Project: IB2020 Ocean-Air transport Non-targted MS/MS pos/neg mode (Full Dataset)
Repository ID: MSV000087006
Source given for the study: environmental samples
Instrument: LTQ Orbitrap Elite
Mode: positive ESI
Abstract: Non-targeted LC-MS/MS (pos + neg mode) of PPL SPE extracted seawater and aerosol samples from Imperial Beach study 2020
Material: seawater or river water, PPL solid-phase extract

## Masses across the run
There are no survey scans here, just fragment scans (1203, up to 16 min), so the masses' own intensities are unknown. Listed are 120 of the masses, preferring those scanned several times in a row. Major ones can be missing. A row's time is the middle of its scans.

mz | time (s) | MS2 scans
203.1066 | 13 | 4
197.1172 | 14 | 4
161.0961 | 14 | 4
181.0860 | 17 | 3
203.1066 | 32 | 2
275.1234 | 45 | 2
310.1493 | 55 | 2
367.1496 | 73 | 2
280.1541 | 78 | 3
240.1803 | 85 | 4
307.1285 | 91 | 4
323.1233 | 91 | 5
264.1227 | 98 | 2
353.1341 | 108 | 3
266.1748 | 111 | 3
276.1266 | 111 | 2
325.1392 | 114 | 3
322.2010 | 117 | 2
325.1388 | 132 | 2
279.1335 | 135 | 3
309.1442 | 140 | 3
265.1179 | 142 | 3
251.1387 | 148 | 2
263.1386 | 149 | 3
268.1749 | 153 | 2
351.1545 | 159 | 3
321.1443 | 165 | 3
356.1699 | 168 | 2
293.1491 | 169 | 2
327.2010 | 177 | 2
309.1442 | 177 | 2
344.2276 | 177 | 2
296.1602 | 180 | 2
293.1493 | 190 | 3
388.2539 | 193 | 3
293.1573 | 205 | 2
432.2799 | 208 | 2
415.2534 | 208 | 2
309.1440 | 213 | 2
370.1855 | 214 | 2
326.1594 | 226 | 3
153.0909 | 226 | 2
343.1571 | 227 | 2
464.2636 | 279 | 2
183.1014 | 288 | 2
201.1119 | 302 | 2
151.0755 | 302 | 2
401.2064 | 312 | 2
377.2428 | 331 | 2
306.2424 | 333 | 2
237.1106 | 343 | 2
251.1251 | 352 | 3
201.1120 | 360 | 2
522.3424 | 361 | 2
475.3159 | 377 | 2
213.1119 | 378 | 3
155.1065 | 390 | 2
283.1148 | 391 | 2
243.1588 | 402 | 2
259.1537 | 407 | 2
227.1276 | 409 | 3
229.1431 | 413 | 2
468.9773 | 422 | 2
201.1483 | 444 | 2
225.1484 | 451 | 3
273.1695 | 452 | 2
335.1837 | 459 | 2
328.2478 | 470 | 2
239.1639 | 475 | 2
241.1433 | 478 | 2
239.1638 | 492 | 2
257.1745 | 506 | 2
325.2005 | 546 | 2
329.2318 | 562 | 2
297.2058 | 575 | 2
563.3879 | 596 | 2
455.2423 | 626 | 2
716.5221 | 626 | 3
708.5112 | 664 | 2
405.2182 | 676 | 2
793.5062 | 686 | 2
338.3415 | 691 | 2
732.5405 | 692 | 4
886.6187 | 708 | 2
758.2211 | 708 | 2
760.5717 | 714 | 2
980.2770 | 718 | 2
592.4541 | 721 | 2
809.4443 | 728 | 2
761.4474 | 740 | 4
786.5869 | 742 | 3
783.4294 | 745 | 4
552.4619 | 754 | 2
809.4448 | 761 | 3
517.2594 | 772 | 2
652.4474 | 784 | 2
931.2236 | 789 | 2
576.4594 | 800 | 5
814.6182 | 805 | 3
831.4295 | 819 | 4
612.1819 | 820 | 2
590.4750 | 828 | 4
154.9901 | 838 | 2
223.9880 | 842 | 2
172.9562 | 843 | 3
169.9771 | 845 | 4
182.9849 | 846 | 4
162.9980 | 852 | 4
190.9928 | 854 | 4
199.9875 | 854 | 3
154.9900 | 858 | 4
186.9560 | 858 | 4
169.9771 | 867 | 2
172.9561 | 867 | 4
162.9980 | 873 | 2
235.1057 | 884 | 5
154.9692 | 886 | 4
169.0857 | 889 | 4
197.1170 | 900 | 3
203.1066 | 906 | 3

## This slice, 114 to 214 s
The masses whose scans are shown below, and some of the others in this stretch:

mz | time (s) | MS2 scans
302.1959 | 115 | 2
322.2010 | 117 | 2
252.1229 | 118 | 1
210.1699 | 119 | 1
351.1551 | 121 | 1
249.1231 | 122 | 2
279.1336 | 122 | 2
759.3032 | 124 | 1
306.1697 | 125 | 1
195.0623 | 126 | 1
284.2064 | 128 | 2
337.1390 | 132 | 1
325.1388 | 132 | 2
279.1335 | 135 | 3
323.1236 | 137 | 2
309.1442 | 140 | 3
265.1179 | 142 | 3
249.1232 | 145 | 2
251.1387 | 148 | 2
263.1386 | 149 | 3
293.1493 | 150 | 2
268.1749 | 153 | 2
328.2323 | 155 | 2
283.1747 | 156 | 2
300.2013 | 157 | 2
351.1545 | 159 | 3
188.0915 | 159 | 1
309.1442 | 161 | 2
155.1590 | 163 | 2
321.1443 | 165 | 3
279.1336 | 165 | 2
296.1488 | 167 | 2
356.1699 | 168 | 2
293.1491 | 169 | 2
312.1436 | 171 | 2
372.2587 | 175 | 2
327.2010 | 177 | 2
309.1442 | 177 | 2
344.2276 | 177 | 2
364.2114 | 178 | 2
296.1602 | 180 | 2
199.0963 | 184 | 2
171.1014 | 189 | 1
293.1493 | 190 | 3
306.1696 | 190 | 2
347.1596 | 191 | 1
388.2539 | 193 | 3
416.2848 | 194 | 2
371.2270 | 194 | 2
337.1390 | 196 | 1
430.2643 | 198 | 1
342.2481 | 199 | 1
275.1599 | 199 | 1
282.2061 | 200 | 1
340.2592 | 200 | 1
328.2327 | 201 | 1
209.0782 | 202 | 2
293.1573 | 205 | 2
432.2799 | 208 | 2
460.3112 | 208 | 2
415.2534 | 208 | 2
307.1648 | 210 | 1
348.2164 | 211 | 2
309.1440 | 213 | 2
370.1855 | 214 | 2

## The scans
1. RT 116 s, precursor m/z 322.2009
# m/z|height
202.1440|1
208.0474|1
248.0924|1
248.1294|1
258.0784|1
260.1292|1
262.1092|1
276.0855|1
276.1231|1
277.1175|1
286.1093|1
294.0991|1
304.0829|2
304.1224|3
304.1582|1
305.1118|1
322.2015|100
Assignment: Best ion formula, uncertain: C18H28NO4+. A better scan would help confirm this.

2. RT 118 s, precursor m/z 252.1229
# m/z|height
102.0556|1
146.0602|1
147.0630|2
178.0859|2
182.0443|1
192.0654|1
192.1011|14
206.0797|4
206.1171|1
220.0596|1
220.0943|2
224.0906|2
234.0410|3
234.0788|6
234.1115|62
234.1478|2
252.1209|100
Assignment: Likely formula C13H17NO4 ([M+H]+, ion C13H18NO4+).
Peak assignments:
252.1209: C13H18NO4+ (precursor)
234.1115: C13H16NO3+ (H2O lost)
206.0797: C11H12NO3+ (C2H6O lost)
192.1011: C11H14NO2+ (C2H4O2 lost)

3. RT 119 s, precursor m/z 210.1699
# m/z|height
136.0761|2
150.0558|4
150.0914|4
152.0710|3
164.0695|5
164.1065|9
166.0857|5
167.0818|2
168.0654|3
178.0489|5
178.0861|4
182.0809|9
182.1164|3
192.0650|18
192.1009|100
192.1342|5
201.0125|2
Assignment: Best ion formula, uncertain: C9H24NO4+. This ion alone may not settle the call.

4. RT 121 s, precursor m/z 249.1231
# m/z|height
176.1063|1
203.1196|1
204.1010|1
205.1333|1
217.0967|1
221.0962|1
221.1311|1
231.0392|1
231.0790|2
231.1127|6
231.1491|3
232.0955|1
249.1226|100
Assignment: Likely formula C13H16N2O3 ([M+H]+, ion C13H17N2O3+).
Peak assignments:
249.1226: C13H17N2O3+ (precursor)
232.0955: C13H14NO3+ (NH3 lost)
231.1127: C13H15N2O2+ (H2O lost)
217.0967: C12H13N2O2+ (CH4O lost)
205.1333: C12H17N2O+ (CO2 lost)
204.1010: C12H14NO2+ (CH3NO lost)
176.1063: C11H14NO+ (C2H3NO2 lost)

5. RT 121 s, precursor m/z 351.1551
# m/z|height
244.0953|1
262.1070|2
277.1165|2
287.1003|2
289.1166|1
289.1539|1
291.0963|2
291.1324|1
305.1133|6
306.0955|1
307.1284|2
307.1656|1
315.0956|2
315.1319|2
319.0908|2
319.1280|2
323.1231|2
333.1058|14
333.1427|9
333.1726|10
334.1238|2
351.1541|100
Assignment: Best ion formula, uncertain: C17H23N2O6+.

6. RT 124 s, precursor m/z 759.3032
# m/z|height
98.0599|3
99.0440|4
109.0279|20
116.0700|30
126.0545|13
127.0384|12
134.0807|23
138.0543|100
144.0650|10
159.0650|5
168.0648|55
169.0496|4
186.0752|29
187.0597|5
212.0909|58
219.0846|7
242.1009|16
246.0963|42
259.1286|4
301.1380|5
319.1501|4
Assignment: Best ion formula, uncertain: C30H51N2O20+.
Peak assignments:
301.1380: C13H21N2O6+
259.1286: C11H19N2O5+
246.0963: C10H16NO6+
242.1009: C11H16NO5+
219.0846: C9H15O6+
212.0909: C10H14NO4+
187.0597: C8H11O5+
186.0752: C8H12NO4+
169.0496: C8H9O4+
168.0648: C8H10NO3+
159.0650: C7H11O4+
144.0650: C6H10NO3+
138.0543: C7H8NO2+
134.0807: C5H12NO3+
127.0384: C6H7O3+
126.0545: C6H8NO2+
116.0700: C5H10NO2+
109.0279: C6H5O2+

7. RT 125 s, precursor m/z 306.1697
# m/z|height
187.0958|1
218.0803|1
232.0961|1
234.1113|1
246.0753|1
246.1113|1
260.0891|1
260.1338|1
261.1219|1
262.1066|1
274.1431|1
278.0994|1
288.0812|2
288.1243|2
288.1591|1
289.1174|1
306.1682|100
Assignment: Best ion formula, uncertain: C17H24NO4+. A better scan would help confirm this.

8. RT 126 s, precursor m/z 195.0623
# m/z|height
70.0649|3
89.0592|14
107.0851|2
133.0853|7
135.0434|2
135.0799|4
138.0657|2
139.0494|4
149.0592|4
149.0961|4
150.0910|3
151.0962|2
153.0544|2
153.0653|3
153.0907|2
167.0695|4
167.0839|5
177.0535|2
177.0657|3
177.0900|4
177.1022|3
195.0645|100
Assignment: By mass alone: 153.0653 C7H9N2O2+, 153.0544 C8H9O3+, 139.0494 C6H7N2O2+, 138.0657 C6H8N3O+, 89.0592 C4H9O2+. Commonly read as 89.0592 (polyethylene glycol unit), though other structures fit.

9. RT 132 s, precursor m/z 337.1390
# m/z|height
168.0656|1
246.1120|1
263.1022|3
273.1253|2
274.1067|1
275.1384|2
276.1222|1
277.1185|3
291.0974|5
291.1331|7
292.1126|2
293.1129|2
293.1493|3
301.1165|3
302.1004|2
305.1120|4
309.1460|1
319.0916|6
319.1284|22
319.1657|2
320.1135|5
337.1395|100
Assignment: Best ion formula, uncertain: C16H21N2O6+.
Peak assignments:
337.1395: C16H21N2O6+ (precursor)
319.1284: C16H19N2O5+ (H2O lost)
305.1120: C15H17N2O5+ (CH4O lost)
302.1004: C16H16NO5+ (H2O + NH3 lost)
301.1165: C16H17N2O4+ (2 H2O lost)
291.1331: C15H19N2O4+ (CH2O2 lost)
276.1222: C15H18NO4+ (CH3NO2 lost)
275.1384: C15H19N2O3+ (CH2O3 lost)
274.1067: C15H16NO4+ (CH5NO2 lost)
263.1022: C13H15N2O4+ (C3H6O2 lost)
246.1120: C14H16NO3+ (C2H5NO3 lost)
168.0656: C8H10NO3+

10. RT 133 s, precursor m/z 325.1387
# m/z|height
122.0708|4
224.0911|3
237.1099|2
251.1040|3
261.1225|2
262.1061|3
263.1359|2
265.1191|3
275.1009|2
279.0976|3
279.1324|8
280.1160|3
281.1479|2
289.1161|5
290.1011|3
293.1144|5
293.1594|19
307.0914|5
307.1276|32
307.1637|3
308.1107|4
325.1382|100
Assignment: Likely formula C15H20N2O6 ([M+H]+, ion C15H21N2O6+).
Peak assignments:
325.1382: C15H21N2O6+ (precursor)
308.1107: C15H18NO6+ (NH3 lost)
307.1276: C15H19N2O5+ (H2O lost)
290.1011: C15H16NO5+ (H2O + NH3 lost)
289.1161: C15H17N2O4+ (2 H2O lost)
281.1479: C14H21N2O4+ (CO2 lost)
280.1160: C14H18NO5+ (CH3NO lost)
279.1324: C14H19N2O4+ (CH2O2 lost)
275.1009: C14H15N2O4+
262.1061: C14H16NO4+ (CH5NO2 lost)
261.1225: C14H17N2O3+ (CH2O2 + H2O lost)
224.0911: C11H14NO4+

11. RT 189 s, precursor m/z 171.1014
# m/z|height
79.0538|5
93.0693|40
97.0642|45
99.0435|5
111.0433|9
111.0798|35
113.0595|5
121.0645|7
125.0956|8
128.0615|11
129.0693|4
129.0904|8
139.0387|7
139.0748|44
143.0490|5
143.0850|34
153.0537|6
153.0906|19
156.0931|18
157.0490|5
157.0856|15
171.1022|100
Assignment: Composition C9H15O3+; not identified further.
Peak assignments:
171.1022: C9H15O3+ (precursor)
157.0856: C8H13O3+ (CH2 lost)
153.0906: C9H13O2+ (H2O lost)
139.0748: C8H11O2+ (CH4O lost)
129.0904: C7H13O2+ (C2H2O lost)
125.0956: C8H13O+ (CH2O2 lost)
121.0645: C8H9O+
113.0595: C6H9O2+ (C3H6O lost)
111.0798: C7H11O+ (C2H4O2 lost)
111.0433: C6H7O2+ (C3H8O lost)
99.0435: C5H7O2+ (C4H8O lost)
97.0642: C6H9O+ (C3H6O2 lost)
93.0693: C7H9+ (C2H6O3 lost)
79.0538: C6H7+ (C3H8O3 lost)

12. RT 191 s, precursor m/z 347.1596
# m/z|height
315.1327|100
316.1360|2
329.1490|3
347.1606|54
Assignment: Composition C18H23N2O5+; not identified further.
Peak assignments:
347.1606: C18H23N2O5+ (precursor)
315.1327: C17H19N2O4+ (CH4O lost)

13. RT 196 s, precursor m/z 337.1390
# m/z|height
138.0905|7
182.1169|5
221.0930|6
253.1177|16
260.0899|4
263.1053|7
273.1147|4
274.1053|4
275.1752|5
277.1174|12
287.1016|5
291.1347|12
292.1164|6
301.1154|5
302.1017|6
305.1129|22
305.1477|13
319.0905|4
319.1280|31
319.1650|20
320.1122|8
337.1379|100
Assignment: Best ion formula, uncertain: C16H21N2O6+.
Peak assignments:
337.1379: C16H21N2O6+ (precursor)
320.1122: C16H18NO6+ (NH3 lost)
319.1280: C16H19N2O5+ (H2O lost)
302.1017: C16H16NO5+ (H2O + NH3 lost)
292.1164: C15H18NO5+ (CH3NO lost)
287.1016: C15H15N2O4+
277.1174: C14H17N2O4+ (C2H4O2 lost)
274.1053: C15H16NO4+ (CH5NO2 lost)
260.0899: C14H14NO4+ (C2H7NO2 lost)
253.1177: C12H17N2O4+ (C4H4O2 lost)
182.1169: C10H16NO2+
138.0905: C8H12NO+

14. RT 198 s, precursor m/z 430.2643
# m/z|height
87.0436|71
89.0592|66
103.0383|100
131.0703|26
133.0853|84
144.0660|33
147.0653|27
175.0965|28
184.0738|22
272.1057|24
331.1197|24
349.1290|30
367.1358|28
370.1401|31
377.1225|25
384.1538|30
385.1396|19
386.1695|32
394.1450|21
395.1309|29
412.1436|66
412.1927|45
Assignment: Composition C18H40NO10+; not identified further. A better scan would help confirm this.

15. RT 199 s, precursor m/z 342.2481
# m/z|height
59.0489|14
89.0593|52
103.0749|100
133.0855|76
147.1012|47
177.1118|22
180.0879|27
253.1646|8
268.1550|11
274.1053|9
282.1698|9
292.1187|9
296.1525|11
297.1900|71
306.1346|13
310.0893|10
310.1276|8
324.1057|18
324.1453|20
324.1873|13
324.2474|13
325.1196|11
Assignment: Likely formula C15H32O7 ([M+NH4]+, ion C15H36NO7+).
Peak assignments:
297.1900: C13H29O7+ (C2H7N lost)
177.1118: C8H17O4+
147.1012: C7H15O3+
133.0855: C6H13O3+
103.0749: C5H11O2+
89.0593: C4H9O2+
59.0489: C3H7O+

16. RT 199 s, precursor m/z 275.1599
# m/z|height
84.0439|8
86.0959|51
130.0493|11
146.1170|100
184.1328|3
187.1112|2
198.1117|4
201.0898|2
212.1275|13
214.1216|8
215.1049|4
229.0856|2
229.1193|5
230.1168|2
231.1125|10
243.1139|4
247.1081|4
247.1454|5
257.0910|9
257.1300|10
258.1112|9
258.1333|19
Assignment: Likely formula C12H22N2O5 ([M+H]+, ion C12H23N2O5+). Class: Carboxylic acids and derivatives.
Peak assignments:
258.1333: C12H20NO5+ (NH3 lost)
212.1275: C11H18NO3+ (CH5NO2 lost)
198.1117: C10H16NO3+ (C2H7NO2 lost)
146.1170: C7H16NO2+
130.0493: C5H8NO3+
86.0959: C5H12N+
84.0439: C4H6NO+
Candidates for C12H22N2O5 [M+H]+, with the chance of each:
COC(=O)C(CC(C)C)NC(=O)CCC(N)C(=O)O (in silico) 0.23
other 0.77

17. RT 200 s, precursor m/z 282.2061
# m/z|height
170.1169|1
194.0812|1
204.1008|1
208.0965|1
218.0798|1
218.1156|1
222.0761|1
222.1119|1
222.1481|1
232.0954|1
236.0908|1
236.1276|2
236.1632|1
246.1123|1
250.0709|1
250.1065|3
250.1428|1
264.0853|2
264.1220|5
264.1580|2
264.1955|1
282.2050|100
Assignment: Best ion formula, uncertain: C16H28NO3+. This spectrum alone may not be enough to confirm it.

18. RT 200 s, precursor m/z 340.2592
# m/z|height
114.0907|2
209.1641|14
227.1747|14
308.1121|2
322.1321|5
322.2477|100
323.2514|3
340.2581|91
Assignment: Likely O=C1CCCCCNC(=O)CCCCCNC(=O)CCCCCN1 (C18H33N3O3, [M+H]+). Class: Lactams.
Peak assignments:
340.2581: C18H34N3O3+ (precursor)
322.2477: C18H32N3O2+ (H2O lost)
227.1747: C12H23N2O2+
209.1641: C12H21N2O+
Candidates for C18H33N3O3 [M+H]+, with the chance of each:
O=C1CCCCCNC(=O)CCCCCNC(=O)CCCCCN1 0.75
other 0.25

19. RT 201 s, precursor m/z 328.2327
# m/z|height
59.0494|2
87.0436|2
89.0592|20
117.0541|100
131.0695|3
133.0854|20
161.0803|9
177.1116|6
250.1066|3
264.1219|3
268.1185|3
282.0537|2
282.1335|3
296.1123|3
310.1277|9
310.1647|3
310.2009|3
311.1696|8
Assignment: Best ion formula, uncertain: C14H34NO7+.
Peak assignments:
177.1116: C8H17O4+
161.0803: C7H13O4+
133.0854: C6H13O3+
117.0541: C5H9O3+
89.0592: C4H9O2+

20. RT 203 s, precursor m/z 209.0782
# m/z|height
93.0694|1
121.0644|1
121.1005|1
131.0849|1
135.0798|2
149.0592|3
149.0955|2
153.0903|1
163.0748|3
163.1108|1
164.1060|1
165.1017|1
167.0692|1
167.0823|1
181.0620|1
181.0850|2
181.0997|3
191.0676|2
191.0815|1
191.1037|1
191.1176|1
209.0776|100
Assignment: Best ion formula, uncertain: C9H14NaO4+. Possibly formed in the source.

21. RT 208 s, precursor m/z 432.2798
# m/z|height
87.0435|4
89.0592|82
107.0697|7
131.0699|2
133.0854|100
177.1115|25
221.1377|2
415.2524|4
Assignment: Likely Nonaethylene glycol, OCCOCCOCCOCCOCCOCCOCCOCCOCCO (C18H38O10, [M+NH4]+). Class: Organooxygen compounds.
Peak assignments:
415.2524: C18H39O10+ (NH3 lost)
177.1115: C8H17O4+ from *CCOCCOCCOCCO
133.0854: C6H13O3+ from *CCOCCOCCO
107.0697: C4H11O3+ from *OCCOCCO
89.0592: C4H9O2+ from *CCOCCO
87.0435: C4H7O2+
Candidates for C18H38O10 [M+NH4]+, with the chance of each:
Nonaethylene glycol, OCCOCCOCCOCCOCCOCCOCCOCCOCCO 0.88
other 0.12

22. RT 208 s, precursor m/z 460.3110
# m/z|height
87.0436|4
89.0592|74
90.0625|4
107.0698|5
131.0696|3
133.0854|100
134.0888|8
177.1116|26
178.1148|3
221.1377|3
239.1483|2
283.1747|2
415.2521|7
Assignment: [M+NH4]+ of C20H42O10; best candidate, uncertain: PEG-10EO, CCOCCOCCOCCOCCOCCOCCOCCOCCOCCO. Class: Organooxygen compounds.
Peak assignments:
415.2521: C18H39O10+ (C2H7N lost)
177.1116: C8H17O4+
133.0854: C6H13O3+
107.0698: C4H11O3+
89.0592: C4H9O2+
Candidates for C20H42O10 [M+NH4]+, with the chance of each:
PEG-10EO, CCOCCOCCOCCOCCOCCOCCOCCOCCOCCO 0.55
other 0.45

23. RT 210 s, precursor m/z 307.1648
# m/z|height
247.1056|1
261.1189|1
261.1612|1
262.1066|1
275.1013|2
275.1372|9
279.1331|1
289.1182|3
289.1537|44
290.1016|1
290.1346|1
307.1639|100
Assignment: Likely formula C16H22N2O4 ([M+H]+, ion C16H23N2O4+).
Peak assignments:
307.1639: C16H23N2O4+ (precursor)
289.1537: C16H21N2O3+ (H2O lost)
275.1372: C15H19N2O3+ (CH4O lost)

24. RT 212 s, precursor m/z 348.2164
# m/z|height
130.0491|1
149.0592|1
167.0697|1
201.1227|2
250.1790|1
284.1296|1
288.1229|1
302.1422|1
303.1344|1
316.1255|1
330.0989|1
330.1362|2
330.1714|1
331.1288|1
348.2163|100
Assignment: Composition C20H30NO4+; not identified further. A better scan would help confirm this.

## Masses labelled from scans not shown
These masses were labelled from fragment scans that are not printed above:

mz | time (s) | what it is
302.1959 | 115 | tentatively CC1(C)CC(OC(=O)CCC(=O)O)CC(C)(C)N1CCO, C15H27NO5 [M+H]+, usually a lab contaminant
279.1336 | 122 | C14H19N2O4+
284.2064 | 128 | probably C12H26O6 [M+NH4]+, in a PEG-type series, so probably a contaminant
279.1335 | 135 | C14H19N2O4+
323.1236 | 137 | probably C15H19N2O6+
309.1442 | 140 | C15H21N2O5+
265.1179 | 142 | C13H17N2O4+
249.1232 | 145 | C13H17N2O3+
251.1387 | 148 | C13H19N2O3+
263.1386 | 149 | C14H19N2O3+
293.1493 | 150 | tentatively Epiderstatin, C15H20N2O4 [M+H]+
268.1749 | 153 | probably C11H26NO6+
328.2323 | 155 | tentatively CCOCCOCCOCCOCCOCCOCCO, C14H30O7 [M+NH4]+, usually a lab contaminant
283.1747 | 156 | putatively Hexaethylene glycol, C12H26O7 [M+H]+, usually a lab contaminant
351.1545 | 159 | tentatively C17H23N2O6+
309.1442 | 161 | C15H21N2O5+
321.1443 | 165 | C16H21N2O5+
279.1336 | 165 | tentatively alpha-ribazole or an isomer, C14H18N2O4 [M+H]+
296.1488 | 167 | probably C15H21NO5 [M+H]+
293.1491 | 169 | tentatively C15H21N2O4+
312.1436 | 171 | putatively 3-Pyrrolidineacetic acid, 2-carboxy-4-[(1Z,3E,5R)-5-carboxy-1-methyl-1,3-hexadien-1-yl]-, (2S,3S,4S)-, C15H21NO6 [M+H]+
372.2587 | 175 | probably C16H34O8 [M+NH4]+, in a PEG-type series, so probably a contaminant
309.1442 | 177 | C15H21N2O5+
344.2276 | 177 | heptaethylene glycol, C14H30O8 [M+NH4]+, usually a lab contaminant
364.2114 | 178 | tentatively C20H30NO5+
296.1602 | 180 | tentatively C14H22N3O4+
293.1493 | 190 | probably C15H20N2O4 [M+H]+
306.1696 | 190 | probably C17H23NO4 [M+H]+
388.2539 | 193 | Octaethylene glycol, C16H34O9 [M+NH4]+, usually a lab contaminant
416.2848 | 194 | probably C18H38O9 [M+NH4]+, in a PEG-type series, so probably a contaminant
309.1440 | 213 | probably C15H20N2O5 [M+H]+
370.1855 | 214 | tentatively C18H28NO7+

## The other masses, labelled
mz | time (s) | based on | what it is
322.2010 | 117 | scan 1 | tentatively C18H28NO4+
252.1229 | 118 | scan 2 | probably C13H17NO4 [M+H]+
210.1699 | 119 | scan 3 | tentatively C9H24NO4+
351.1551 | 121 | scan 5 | tentatively C17H23N2O6+
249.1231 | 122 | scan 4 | probably C13H16N2O3 [M+H]+
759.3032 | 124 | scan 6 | tentatively C30H51N2O20+
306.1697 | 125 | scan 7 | tentatively C17H24NO4+
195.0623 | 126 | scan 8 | unknown
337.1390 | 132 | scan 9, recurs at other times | tentatively C16H21N2O6+ (perhaps background, or a peak's tail)
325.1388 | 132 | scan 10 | probably C15H20N2O6 [M+H]+
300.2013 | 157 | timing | probably [M+NH4]+ of the molecule that gives 283.1747 (putatively Hexaethylene glycol), usually a lab contaminant
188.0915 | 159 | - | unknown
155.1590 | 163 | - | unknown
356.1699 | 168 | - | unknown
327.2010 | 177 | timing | probably [M+H]+ of the molecule that gives 344.2276 (heptaethylene glycol), usually a lab contaminant
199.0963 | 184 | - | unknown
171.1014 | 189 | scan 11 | C9H15O3+
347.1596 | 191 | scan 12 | C18H23N2O5+
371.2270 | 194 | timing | probably [M+H]+ of the molecule that gives 388.2539 (Octaethylene glycol), usually a lab contaminant
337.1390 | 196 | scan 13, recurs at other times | tentatively C16H21N2O6+ (perhaps background, or a peak's tail)
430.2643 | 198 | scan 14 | probably C18H40NO10+
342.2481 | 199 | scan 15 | probably C15H32O7 [M+NH4]+
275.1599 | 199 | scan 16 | probably C12H22N2O5 [M+H]+
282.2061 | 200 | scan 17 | tentatively C16H28NO3+
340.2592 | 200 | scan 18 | likely O=C1CCCCCNC(=O)CCCCCNC(=O)CCCCCN1, C18H33N3O3 [M+H]+, usually a lab contaminant
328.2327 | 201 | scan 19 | tentatively C14H34NO7+, in a PEG-type series, so probably a contaminant
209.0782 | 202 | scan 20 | tentatively C9H14NaO4+
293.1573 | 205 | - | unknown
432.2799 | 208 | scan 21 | likely Nonaethylene glycol, C18H38O10 [M+NH4]+, usually a lab contaminant
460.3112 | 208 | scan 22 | tentatively PEG-10EO, C20H42O10 [M+NH4]+, usually a lab contaminant
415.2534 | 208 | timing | probably [M+H]+ of the molecule that gives 432.2799 (likely Nonaethylene glycol), usually a lab contaminant
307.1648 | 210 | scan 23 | probably C16H22N2O4 [M+H]+
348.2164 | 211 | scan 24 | probably C20H30NO4+

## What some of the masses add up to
- At 156 s, 2 masses probably come from one molecule, putatively Hexaethylene glycol (C12H26O7), usually a lab contaminant: 283.1747 [M+H]+ and 300.2013 [M+NH4]+.
- At 177 s, 2 masses probably come from one molecule, heptaethylene glycol (C14H30O8), usually a lab contaminant: 344.2276 [M+NH4]+ and 327.2010 [M+H]+.
- At 193 s, 2 masses probably come from one molecule, Octaethylene glycol (C16H34O9), usually a lab contaminant: 388.2539 [M+NH4]+ and 371.2270 [M+H]+.
- At 208 s, 2 masses probably come from one molecule, likely Nonaethylene glycol (C18H38O10), usually a lab contaminant: 432.2799 [M+NH4]+ and 415.2534 [M+H]+.